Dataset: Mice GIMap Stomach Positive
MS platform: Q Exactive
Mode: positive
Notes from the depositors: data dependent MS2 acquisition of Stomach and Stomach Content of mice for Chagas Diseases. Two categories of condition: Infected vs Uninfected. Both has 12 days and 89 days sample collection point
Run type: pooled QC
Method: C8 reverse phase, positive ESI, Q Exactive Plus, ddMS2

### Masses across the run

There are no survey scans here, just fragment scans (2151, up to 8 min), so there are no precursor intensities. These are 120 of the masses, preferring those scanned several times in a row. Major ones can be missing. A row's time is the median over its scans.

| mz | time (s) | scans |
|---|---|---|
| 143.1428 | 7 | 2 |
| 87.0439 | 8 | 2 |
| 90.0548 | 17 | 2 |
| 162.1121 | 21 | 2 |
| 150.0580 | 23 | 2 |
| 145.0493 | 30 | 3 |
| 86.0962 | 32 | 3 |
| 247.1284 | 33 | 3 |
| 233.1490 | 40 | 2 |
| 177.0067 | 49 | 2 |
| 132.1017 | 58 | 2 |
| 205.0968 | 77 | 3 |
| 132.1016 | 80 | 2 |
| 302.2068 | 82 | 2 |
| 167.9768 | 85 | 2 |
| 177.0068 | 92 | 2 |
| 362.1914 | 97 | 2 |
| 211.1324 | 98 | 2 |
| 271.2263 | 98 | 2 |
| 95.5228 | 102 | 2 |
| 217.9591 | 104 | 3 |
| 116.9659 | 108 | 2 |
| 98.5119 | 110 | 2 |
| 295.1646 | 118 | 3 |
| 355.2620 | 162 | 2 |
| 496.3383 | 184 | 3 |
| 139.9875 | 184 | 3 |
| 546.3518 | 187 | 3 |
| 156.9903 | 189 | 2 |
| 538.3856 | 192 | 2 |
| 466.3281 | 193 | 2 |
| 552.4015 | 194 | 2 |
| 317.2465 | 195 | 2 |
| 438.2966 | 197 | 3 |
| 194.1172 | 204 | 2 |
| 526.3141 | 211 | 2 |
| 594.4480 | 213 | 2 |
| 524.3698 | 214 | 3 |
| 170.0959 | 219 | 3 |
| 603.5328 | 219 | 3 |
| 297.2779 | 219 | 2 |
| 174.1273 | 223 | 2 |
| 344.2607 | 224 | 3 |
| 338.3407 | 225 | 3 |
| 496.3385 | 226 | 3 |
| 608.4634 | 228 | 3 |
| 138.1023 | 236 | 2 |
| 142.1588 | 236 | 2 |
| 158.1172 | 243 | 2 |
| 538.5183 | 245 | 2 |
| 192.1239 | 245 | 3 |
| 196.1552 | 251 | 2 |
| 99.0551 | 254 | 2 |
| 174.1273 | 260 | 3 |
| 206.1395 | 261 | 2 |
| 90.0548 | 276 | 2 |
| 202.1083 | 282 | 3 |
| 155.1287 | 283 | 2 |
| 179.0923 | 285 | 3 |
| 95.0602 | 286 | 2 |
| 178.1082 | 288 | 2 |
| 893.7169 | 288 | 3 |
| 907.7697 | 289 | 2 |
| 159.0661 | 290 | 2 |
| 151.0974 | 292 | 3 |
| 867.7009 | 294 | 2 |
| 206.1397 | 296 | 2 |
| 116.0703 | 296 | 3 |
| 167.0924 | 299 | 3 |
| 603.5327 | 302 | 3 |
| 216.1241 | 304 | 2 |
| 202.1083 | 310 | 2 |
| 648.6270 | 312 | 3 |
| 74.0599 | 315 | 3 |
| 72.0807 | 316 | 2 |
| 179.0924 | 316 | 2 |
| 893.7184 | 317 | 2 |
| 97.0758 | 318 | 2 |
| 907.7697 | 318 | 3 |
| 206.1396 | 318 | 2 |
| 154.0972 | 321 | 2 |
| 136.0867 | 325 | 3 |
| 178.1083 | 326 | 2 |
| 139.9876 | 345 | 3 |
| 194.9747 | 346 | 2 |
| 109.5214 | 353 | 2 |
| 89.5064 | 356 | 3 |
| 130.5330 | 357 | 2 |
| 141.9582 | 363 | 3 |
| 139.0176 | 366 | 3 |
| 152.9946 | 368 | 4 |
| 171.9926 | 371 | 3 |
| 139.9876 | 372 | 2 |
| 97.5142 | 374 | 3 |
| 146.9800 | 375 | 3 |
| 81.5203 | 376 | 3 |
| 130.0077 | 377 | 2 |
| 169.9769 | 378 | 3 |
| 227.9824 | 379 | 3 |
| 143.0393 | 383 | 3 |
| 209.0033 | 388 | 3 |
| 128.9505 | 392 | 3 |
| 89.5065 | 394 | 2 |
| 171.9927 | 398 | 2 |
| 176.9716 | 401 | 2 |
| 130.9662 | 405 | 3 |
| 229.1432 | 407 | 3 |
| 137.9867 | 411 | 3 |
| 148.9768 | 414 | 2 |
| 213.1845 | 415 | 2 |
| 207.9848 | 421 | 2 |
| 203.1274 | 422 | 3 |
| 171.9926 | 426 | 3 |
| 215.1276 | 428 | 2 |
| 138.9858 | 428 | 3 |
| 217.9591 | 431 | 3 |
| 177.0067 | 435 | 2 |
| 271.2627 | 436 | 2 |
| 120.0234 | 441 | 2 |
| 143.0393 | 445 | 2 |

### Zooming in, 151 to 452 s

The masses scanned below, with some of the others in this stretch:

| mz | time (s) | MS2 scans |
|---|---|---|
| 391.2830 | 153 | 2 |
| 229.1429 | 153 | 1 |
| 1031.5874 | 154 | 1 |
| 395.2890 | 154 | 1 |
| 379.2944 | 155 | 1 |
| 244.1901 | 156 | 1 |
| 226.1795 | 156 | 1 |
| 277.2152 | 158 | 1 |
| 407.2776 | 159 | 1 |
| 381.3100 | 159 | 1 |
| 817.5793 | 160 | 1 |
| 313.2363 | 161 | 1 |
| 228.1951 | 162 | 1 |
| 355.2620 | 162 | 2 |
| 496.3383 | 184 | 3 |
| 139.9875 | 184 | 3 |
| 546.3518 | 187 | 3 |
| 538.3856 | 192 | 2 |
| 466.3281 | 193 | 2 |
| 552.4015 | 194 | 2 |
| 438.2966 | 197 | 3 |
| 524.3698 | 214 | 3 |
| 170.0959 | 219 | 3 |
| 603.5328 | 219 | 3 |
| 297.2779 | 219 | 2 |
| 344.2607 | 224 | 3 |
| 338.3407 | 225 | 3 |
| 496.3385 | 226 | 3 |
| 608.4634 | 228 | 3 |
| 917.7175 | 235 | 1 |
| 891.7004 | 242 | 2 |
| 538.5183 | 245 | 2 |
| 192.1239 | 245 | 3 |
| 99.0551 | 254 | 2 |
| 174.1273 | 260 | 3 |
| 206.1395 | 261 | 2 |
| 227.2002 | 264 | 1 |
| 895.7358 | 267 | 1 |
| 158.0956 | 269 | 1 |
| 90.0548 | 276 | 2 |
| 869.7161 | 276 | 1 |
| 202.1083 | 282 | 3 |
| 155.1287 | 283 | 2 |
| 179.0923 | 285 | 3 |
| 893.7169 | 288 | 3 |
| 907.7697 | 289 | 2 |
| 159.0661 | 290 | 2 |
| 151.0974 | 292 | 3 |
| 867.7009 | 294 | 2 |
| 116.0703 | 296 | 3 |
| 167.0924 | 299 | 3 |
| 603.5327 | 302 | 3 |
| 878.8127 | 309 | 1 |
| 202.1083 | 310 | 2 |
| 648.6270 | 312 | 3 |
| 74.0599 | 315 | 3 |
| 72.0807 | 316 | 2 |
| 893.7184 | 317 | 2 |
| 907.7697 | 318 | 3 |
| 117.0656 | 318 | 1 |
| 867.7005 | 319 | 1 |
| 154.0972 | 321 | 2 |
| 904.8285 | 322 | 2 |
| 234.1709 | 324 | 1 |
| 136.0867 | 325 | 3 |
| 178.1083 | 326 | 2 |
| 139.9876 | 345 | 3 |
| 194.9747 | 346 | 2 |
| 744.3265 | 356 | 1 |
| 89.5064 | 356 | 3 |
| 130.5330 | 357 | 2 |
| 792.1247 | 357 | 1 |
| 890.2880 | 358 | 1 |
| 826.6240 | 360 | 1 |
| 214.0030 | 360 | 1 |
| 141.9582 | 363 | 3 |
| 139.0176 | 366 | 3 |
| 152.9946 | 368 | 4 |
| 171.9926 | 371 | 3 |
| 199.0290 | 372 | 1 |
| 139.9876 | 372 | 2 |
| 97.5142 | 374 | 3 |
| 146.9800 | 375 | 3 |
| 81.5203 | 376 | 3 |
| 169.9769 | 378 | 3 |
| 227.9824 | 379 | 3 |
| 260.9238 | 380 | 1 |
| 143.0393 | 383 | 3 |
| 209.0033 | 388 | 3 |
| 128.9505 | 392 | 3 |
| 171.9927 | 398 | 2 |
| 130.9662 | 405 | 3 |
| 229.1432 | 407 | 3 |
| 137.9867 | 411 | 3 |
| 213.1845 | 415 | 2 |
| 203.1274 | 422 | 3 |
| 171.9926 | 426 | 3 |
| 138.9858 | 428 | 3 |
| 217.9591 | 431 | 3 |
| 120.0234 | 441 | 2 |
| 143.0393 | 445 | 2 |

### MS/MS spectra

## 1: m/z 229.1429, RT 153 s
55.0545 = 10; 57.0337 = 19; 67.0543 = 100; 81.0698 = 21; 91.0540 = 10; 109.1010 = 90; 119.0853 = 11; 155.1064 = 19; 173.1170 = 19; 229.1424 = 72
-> Likely formula C12H20O4 ([M+H]+, ion C12H21O4+).
Peaks:
  229.1424 C12H21O4+ (precursor)
  173.1170 C9H17O3+
  155.1064 C9H15O2+
  119.0853 C9H11+
  109.1010 C8H13+
  91.0540 C7H7+
  81.0698 C6H9+
  67.0543 C5H7+
  57.0337 C3H5O+
  55.0545 C4H7+

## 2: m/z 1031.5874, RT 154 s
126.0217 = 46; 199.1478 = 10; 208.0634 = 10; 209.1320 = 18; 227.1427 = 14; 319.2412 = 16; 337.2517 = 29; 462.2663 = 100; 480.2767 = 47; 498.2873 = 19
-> Ion formula C52H91N2O14S2+; adduct and structure open. Likely class: Steroids and steroid derivatives.
Peaks:
  498.2873 C26H44NO6S+
  480.2767 C26H42NO5S+
  462.2663 C26H40NO4S+
  227.1427 C16H19O+
  208.0634 C7H14NO4S+
  199.1478 C15H19+
  126.0217 C2H8NO3S+

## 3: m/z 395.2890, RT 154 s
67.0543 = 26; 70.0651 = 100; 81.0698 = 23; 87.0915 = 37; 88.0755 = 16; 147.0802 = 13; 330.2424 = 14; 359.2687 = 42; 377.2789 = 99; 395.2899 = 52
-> Likely formula C22H38N2O4 ([M+H]+, ion C22H39N2O4+).
Peaks:
  395.2899 C22H39N2O4+ (precursor)
  377.2789 C22H37N2O3+
  359.2687 C22H35N2O2+
  330.2424 C21H32NO2+
  147.0802 C10H11O+
  88.0755 C4H10NO+
  87.0915 C4H11N2+
  81.0698 C6H9+
  70.0651 C4H8N+
  67.0543 C5H7+

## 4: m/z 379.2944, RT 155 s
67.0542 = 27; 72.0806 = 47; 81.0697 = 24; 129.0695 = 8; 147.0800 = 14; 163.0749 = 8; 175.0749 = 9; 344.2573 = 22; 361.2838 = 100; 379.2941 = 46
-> Likely formula C22H38N2O3 ([M+H]+, ion C22H39N2O3+).
Peaks:
  379.2941 C22H39N2O3+ (precursor)
  361.2838 C22H37N2O2+
  344.2573 C22H34NO2+
  175.0749 C11H11O2+
  163.0749 C10H11O2+
  147.0800 C10H11O+
  129.0695 C10H9+
  81.0697 C6H9+
  72.0806 C4H10N+
  67.0542 C5H7+

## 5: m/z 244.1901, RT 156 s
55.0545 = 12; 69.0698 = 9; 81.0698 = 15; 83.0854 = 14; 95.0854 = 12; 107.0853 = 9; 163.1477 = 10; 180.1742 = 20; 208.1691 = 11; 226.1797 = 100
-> Likely formula C13H25NO3 ([M+H]+, ion C13H26NO3+). Likely class: Fatty Acyls.
Peaks:
  226.1797 C13H24NO2+
  208.1691 C13H22NO+
  180.1742 C12H22N+
  163.1477 C12H19+
  107.0853 C8H11+
  95.0854 C7H11+
  83.0854 C6H11+
  81.0698 C6H9+
  69.0698 C5H9+
  55.0545 C4H7+
Ranked candidates for C13H25NO3 [M+H]+:
  13-amino-13-oxotridecanoic acid, NC(=O)CCCCCCCCCCCC(=O)O (in silico), p=0.21
  something else, p=0.79

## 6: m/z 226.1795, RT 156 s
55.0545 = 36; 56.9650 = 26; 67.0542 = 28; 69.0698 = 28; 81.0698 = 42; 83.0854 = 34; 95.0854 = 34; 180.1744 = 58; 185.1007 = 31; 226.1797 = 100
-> Comes out with scan 5, and the two masses fit one molecule, C13H25NO3, as [M+H]+ there and [M+H-H2O]+ here. The ion is then C13H24NO2+.
Peaks:
  226.1797 C13H24NO2+ (precursor)
  180.1744 C12H22N+
  95.0854 C7H11+
  83.0854 C6H11+
  81.0698 C6H9+
  69.0698 C5H9+
  67.0542 C5H7+
  55.0545 C4H7+

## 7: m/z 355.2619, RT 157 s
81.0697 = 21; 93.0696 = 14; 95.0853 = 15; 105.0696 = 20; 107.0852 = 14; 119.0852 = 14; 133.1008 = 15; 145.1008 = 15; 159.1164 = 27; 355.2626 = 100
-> Ion formula C24H35O2+; adduct and structure open. Likely class: Steroids and steroid derivatives.
Peaks:
  355.2626 C24H35O2+ (precursor)
  159.1164 C12H15+
  145.1008 C11H13+
  133.1008 C10H13+
  119.0852 C9H11+
  107.0852 C8H11+
  105.0696 C8H9+
  95.0853 C7H11+
  93.0696 C7H9+
  81.0697 C6H9+

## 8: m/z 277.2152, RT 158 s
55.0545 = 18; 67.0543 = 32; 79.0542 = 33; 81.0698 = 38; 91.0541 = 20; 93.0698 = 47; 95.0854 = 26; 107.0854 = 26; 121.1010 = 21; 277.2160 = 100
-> Formula only (level 4): ion C18H29O2+; adduct uncertain.
Peaks:
  277.2160 C18H29O2+ (precursor)
  121.1010 C9H13+
  107.0854 C8H11+
  95.0854 C7H11+
  93.0698 C7H9+
  91.0541 C7H7+
  81.0698 C6H9+
  79.0542 C6H7+
  67.0543 C5H7+
  55.0545 C4H7+

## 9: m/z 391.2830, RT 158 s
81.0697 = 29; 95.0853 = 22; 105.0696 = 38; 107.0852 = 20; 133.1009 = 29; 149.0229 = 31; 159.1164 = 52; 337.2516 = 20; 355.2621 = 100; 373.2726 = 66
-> Ion formula C24H39O4+; adduct and structure open. Likely class: Steroids and steroid derivatives.
Peaks:
  373.2726 C24H37O3+
  355.2621 C24H35O2+
  337.2516 C24H33O+
  159.1164 C12H15+
  149.0229 C8H5O3+
  133.1009 C10H13+
  107.0852 C8H11+
  105.0696 C8H9+
  95.0853 C7H11+
  81.0697 C6H9+

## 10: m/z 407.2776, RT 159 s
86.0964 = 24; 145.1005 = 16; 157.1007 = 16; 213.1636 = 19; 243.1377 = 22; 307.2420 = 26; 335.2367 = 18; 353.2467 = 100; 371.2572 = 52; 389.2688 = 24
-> [M+H]+ of 3-alpha-7-beta-12-keto (C24H38O5); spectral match. CC(CCC(=O)O)C1CCC2C3C(O)CC4CC(O)CCC4(C)C3CC(=O)C12C. Class: Lipids and lipid-like molecules / Steroids and steroid derivatives.
Peaks:
  389.2688 C24H37O4+
  371.2572 C24H35O3+
  353.2467 C24H33O2+
  335.2367 C24H31O+
  307.2420 C23H31+
  213.1636 C16H21+
  157.1007 C12H13+
  145.1005 C11H13+

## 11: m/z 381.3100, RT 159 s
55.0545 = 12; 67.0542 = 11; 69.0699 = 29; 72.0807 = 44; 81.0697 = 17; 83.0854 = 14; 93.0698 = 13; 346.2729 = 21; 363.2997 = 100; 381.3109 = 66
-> Best ion formula, uncertain: C22H41N2O3+.
Peaks:
  381.3109 C22H41N2O3+ (precursor)
  363.2997 C22H39N2O2+
  346.2729 C22H36NO2+
  93.0698 C7H9+
  83.0854 C6H11+
  81.0697 C6H9+
  72.0807 C4H10N+
  69.0699 C5H9+
  67.0542 C5H7+
  55.0545 C4H7+

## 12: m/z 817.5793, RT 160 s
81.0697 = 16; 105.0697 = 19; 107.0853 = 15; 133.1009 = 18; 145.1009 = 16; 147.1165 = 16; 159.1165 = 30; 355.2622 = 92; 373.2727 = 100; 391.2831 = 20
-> [2M+H]+ of cholic acid (C24H40O5); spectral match. C1CC(O)CC2CC(O)C3C(CC(O)C4(C)C(C(C)CCC(=O)O)CCC34)C12C.
Peaks:
  373.2727 C24H37O3+
  355.2622 C24H35O2+
  159.1165 C12H15+
  147.1165 C11H15+
  145.1009 C11H13+
  133.1009 C10H13+
  107.0853 C8H11+
  105.0697 C8H9+
  81.0697 C6H9+

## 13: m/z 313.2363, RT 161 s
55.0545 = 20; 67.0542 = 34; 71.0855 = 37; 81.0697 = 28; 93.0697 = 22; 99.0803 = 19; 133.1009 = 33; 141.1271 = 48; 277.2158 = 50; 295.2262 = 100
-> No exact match. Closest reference: FA 18:3;O ([M+H]+ 295.2268), shifted by +18.0106 (+H2O). Ion formula C18H33O4+. Suggests water added: a hydrated form, or a less dehydrated ion of the same compound. The formula is firmer than the structure.
Peaks:
  295.2262 C18H31O3+
  277.2158 C18H29O2+
  141.1271 C9H17O+
  133.1009 C10H13+
  99.0803 C6H11O+
  93.0697 C7H9+
  81.0697 C6H9+
  71.0855 C5H11+
  67.0542 C5H7+
  55.0545 C4H7+

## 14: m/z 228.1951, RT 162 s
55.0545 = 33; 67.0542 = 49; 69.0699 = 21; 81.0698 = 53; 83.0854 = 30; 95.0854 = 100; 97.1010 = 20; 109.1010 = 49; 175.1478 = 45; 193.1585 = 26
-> Ion formula C13H26NO2+; adduct and structure open.
Peaks:
  193.1585 C13H21O+
  175.1478 C13H19+
  109.1010 C8H13+
  97.1010 C7H13+
  95.0854 C7H11+
  83.0854 C6H11+
  81.0698 C6H9+
  69.0699 C5H9+
  67.0542 C5H7+
  55.0545 C4H7+

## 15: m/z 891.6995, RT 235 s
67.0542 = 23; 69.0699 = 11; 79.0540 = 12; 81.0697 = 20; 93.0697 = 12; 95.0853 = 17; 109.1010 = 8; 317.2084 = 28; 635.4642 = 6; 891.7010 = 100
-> Best ion formula, uncertain: C55H96NaO7+.
Peaks:
  891.7010 C55H96NaO7+ (precursor)
  635.4642 C39H64NaO5+
  317.2084 C18H30NaO3+
  109.1010 C8H13+
  95.0853 C7H11+
  93.0697 C7H9+
  81.0697 C6H9+
  79.0540 C6H7+
  69.0699 C5H9+
  67.0542 C5H7+

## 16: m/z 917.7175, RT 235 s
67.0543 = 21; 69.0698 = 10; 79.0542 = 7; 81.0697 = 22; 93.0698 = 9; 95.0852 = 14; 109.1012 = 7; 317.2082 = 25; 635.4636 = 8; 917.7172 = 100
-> Best ion formula, uncertain: C57H98NaO7+.
Peaks:
  917.7172 C57H98NaO7+ (precursor)
  317.2082 C18H30NaO3+
  109.1012 C8H13+
  95.0852 C7H11+
  93.0698 C7H9+
  81.0697 C6H9+
  79.0542 C6H7+
  69.0698 C5H9+
  67.0543 C5H7+

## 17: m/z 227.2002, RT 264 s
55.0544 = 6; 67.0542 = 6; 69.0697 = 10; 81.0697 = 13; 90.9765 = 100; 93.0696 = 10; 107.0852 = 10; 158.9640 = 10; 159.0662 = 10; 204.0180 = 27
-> Likely formula C14H26O2 ([M+H]+, ion C14H27O2+). Much of the strong signal is not assigned to this ion.

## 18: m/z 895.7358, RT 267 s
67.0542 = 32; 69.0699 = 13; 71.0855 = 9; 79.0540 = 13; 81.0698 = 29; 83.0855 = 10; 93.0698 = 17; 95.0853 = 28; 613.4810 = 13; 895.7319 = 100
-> Best ion formula, uncertain: C55H100NaO7+.
Peaks:
  895.7319 C55H100NaO7+ (precursor)
  95.0853 C7H11+
  93.0698 C7H9+
  83.0855 C6H11+
  81.0698 C6H9+
  79.0540 C6H7+
  71.0855 C5H11+
  69.0699 C5H9+
  67.0542 C5H7+

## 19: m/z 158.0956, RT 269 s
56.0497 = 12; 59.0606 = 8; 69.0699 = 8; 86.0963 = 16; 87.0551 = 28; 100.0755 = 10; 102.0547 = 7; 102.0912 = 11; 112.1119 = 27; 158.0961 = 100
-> Low-mass fragments fit 69.0699 C5H9+, 56.0497 C3H6N+.

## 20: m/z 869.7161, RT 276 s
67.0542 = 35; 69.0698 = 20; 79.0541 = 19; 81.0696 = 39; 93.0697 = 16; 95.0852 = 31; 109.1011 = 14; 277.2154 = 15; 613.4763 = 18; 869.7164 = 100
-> Best ion formula, uncertain: C53H98NaO7+.
Peaks:
  869.7164 C53H98NaO7+ (precursor)
  277.2154 C18H29O2+
  109.1011 C8H13+
  95.0852 C7H11+
  93.0697 C7H9+
  81.0696 C6H9+
  79.0541 C6H7+
  69.0698 C5H9+
  67.0542 C5H7+

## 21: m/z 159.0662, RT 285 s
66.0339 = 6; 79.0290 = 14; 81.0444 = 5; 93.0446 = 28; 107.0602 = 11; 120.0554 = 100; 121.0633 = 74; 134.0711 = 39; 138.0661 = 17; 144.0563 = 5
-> Best ion formula, uncertain: C8H7N4+. This ion alone may not settle the call.
Peaks:
  120.0554 C6H6N3+
  93.0446 C5H5N2+
  81.0444 C4H5N2+
  79.0290 C4H3N2+
  66.0339 C4H4N+

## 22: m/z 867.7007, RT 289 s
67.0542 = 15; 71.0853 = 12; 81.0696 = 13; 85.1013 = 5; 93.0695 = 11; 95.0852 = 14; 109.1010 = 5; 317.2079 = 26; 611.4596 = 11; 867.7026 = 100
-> Best ion formula, uncertain: C53H96NaO7+.
Peaks:
  867.7026 C53H96NaO7+ (precursor)
  317.2079 C18H30NaO3+
  109.1010 C8H13+
  95.0852 C7H11+
  93.0695 C7H9+
  85.1013 C6H13+
  81.0696 C6H9+
  71.0853 C5H11+
  67.0542 C5H7+

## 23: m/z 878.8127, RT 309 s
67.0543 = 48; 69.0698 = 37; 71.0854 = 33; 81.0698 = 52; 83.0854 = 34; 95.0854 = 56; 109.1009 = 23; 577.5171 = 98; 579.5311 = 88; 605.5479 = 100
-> [M+NH4]+ of TG 52:1, C55H104O6 (rule-based lipid annotation). Sum composition; the individual chains are not resolved.
Peaks:
  605.5479 C39H73O4+
  577.5171 C37H69O4+
  109.1009 C8H13+
  95.0854 C7H11+
  83.0854 C6H11+
  81.0698 C6H9+
  71.0854 C5H11+
  69.0698 C5H9+
  67.0543 C5H7+

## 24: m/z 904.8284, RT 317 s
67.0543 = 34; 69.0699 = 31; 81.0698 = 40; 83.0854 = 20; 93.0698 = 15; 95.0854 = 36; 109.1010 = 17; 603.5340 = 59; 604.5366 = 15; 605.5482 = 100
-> [M+NH4]+ of TG 54:2, C57H106O6 (rule-based lipid annotation).
Peaks:
  605.5482 C39H73O4+
  603.5340 C39H71O4+
  109.1010 C8H13+
  95.0854 C7H11+
  93.0698 C7H9+
  83.0854 C6H11+
  81.0698 C6H9+
  69.0699 C5H9+
  67.0543 C5H7+

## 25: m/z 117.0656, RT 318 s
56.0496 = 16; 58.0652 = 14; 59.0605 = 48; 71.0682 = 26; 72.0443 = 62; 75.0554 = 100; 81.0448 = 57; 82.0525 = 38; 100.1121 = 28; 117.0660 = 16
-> Likely formula C4H8N2O2 ([M+H]+, ion C4H9N2O2+).
Peaks:
  117.0660 C4H9N2O2+ (precursor)
  81.0448 C4H5N2+
  75.0554 C2H7N2O+
  72.0443 C3H6NO+
  59.0605 C2H7N2+
  58.0652 C3H8N+
  56.0496 C3H6N+
Ranked candidates for C4H8N2O2 [M+H]+:
  CC(=O)NNC(C)=O, p=0.06
  N-Acetylglycinamide, CC(=O)NCC(N)=O, p=0.04
  something else, p=0.90

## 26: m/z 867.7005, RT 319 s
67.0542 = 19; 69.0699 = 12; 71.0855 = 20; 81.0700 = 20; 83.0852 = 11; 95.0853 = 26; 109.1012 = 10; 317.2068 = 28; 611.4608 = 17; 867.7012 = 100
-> Best ion formula, uncertain: C53H96NaO7+.
Peaks:
  867.7012 C53H96NaO7+ (precursor)
  109.1012 C8H13+
  95.0853 C7H11+
  83.0852 C6H11+
  81.0700 C6H9+
  71.0855 C5H11+
  69.0699 C5H9+
  67.0542 C5H7+

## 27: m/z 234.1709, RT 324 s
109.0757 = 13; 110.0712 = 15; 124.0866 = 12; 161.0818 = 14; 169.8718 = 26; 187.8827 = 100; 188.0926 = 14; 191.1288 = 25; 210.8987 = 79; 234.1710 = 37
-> Best ion formula, uncertain: C12H20N5+. This ion alone may not settle the call. Much of the strong signal is not assigned to this ion.

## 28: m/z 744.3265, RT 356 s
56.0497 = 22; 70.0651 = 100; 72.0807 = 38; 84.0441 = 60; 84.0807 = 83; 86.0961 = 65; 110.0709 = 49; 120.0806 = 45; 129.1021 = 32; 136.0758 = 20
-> Ranked ion formulas (unconfirmed): C44H46N3O8+, score 0.12. Low-mass fragments fit 136.0758 C8H10NO+, 129.1021 C6H13N2O+, 120.0806 C8H10N+, 110.0709 C5H8N3+, 86.0961 C5H12N+, 84.0807 C5H10N+, 84.0441 C4H6NO+, 72.0807 C4H10N+, 70.0651 C4H8N+, 56.0497 C3H6N+. Possible markers: 136.0758 (tyrosine immonium), 120.0806 (phenylalanine immonium), 110.0709 (histidine immonium).

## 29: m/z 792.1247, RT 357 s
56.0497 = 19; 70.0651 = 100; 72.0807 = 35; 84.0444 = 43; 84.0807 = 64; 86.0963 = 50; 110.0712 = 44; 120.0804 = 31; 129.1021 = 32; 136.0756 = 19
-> Low-mass fragments fit 136.0756 C8H10NO+, 129.1021 C6H13N2O+, 120.0804 C8H10N+, 110.0712 C5H8N3+, 86.0963 C5H12N+, 84.0807 C5H10N+, 84.0444 C4H6NO+, 72.0807 C4H10N+, 70.0651 C4H8N+, 56.0497 C3H6N+. Possible markers: 136.0756 (tyrosine immonium), 120.0804 (phenylalanine immonium), 110.0712 (histidine immonium).

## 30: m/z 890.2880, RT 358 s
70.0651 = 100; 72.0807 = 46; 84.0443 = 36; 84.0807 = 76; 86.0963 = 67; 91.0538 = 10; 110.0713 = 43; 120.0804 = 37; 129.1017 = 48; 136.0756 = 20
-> Low-mass fragments fit 136.0756 C8H10NO+, 129.1017 C6H13N2O+, 120.0804 C8H10N+, 110.0713 C5H8N3+, 91.0538 C7H7+, 86.0963 C5H12N+, 84.0807 C5H10N+, 84.0443 C4H6NO+, 72.0807 C4H10N+, 70.0651 C4H8N+. Possible markers: 136.0756 (tyrosine immonium), 120.0804 (phenylalanine immonium), 110.0713 (histidine immonium).

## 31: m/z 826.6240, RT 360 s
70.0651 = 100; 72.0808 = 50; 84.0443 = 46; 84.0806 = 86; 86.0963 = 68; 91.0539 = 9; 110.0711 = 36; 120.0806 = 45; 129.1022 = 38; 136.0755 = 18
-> Low-mass fragments fit 136.0755 C8H10NO+, 129.1022 C6H13N2O+, 120.0806 C8H10N+, 110.0711 C5H8N3+, 91.0539 C7H7+, 86.0963 C5H12N+, 84.0806 C5H10N+, 84.0443 C4H6NO+, 72.0808 C4H10N+, 70.0651 C4H8N+. Possible markers: 136.0755 (tyrosine immonium), 120.0806 (phenylalanine immonium), 110.0711 (histidine immonium).

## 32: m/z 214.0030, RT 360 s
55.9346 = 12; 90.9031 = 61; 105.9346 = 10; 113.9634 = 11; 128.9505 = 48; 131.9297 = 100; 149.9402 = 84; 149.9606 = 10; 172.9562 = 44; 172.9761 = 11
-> Reads as inorganic or metal-containing ion.

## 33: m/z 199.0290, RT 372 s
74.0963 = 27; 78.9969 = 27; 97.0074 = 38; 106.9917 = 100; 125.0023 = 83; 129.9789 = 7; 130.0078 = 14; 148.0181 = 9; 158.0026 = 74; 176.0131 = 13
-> Unassigned.

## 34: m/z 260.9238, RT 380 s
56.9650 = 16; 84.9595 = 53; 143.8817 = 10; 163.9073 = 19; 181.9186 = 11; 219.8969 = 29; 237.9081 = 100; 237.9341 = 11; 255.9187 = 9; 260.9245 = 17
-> Reads as inorganic or metal-containing ion.

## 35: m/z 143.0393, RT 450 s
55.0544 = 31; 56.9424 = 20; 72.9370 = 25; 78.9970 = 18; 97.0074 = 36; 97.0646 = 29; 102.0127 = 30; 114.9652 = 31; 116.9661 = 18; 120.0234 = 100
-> Low-mass fragments fit 97.0646 C6H9O+.

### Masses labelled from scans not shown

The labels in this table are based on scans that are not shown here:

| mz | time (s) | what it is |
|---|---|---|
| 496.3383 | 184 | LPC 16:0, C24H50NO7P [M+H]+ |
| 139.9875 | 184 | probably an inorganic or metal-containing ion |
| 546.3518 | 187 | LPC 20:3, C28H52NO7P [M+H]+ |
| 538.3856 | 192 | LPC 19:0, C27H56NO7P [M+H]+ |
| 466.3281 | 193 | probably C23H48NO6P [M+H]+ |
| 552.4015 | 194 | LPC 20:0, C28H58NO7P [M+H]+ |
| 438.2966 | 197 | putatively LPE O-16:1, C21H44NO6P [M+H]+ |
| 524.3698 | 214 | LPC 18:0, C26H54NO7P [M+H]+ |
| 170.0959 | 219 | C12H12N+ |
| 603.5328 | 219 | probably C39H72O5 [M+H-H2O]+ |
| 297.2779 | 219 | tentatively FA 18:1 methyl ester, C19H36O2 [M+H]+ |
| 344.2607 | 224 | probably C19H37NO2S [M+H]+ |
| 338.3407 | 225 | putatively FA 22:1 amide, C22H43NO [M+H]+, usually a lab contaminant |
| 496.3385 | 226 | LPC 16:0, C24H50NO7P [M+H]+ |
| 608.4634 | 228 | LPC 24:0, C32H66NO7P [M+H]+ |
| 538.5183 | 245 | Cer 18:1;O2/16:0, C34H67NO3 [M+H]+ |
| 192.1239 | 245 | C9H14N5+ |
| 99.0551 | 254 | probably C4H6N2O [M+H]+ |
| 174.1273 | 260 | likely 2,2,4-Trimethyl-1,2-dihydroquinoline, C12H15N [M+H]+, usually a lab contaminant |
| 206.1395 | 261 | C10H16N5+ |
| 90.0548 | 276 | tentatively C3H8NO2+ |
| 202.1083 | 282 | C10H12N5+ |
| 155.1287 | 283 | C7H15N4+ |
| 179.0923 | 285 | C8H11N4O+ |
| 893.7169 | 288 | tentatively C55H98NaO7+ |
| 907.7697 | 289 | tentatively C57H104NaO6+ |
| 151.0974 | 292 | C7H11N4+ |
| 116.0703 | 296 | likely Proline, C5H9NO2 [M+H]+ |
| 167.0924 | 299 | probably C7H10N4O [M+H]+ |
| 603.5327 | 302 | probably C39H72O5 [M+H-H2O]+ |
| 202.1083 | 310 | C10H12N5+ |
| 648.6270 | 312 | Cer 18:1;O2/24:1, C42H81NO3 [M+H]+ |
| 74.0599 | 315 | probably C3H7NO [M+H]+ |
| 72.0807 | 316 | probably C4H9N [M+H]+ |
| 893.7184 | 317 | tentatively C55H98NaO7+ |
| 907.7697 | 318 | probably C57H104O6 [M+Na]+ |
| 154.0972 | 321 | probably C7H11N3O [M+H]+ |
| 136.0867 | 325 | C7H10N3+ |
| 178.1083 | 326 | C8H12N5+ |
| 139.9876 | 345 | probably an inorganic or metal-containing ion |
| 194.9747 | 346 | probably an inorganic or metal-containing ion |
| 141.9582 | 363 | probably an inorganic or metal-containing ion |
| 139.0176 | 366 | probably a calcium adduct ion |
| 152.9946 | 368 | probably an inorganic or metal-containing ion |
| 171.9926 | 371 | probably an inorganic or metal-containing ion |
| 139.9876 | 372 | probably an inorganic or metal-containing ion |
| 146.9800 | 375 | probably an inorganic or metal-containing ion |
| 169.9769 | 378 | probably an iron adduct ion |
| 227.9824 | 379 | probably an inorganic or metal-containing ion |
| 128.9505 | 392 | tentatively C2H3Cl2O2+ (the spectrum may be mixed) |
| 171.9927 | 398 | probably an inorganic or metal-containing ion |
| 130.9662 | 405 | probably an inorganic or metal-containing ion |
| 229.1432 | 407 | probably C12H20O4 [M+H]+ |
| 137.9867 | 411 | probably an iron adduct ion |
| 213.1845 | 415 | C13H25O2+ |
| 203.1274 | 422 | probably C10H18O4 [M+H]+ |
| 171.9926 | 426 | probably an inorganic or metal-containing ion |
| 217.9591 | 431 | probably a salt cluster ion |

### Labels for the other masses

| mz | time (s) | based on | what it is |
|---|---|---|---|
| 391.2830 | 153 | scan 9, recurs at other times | C24H39O4+ (perhaps background, or a peak's tail) |
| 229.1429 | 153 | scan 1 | probably C12H20O4 [M+H]+ |
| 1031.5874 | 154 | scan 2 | C52H91N2O14S2+ |
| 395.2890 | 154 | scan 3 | probably C22H38N2O4 [M+H]+ |
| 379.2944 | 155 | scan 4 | probably C22H38N2O3 [M+H]+ |
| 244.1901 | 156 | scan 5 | probably C13H25NO3 [M+H]+ |
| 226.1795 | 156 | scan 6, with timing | probably [M+H-H2O]+ of the molecule that gives 244.1901 (C13H25NO3) |
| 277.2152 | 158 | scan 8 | C18H29O2+ |
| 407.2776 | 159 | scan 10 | putatively 3-alpha-7-beta-12-keto, C24H38O5 [M+H]+ |
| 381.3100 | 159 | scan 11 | tentatively C22H41N2O3+ |
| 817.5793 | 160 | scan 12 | putatively cholic acid, C24H40O5 [2M+H]+ |
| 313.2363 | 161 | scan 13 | C18H33O4+ |
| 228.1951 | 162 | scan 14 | C13H26NO2+ |
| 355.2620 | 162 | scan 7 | C24H35O2+ |
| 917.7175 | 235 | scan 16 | tentatively C57H98NaO7+ |
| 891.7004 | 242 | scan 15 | tentatively C55H96NaO7+ |
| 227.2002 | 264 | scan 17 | probably C14H26O2 [M+H]+ (the spectrum may be mixed) |
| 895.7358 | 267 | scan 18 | tentatively C55H100NaO7+ |
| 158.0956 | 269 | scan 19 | unknown |
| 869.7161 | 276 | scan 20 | tentatively C53H98NaO7+ |
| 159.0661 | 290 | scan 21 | tentatively C8H7N4+ |
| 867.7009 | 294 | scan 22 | tentatively C53H96NaO7+ |
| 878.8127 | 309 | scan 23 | TG 52:1, C55H104O6 [M+NH4]+ |
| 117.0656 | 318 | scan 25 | probably C4H8N2O2 [M+H]+ |
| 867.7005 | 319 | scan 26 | tentatively C53H96NaO7+ |
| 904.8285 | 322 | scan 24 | TG 54:2, C57H106O6 [M+NH4]+ |
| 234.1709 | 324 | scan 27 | tentatively C12H20N5+ (the spectrum may be mixed) |
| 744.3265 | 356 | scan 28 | unknown |
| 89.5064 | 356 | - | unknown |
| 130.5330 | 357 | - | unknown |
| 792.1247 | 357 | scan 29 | unknown |
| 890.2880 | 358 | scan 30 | unknown |
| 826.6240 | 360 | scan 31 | unknown |
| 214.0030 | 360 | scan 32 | probably an inorganic or metal-containing ion |
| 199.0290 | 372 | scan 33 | unknown |
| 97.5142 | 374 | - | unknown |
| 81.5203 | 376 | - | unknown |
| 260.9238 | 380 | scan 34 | probably an inorganic or metal-containing ion |
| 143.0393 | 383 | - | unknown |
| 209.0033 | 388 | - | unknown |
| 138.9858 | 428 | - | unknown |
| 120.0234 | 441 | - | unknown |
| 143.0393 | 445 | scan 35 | unknown |

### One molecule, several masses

- At 156 s, 2 masses probably come from one molecule, C13H25NO3: 244.1901 [M+H]+ and 226.1795 [M+H-H2O]+.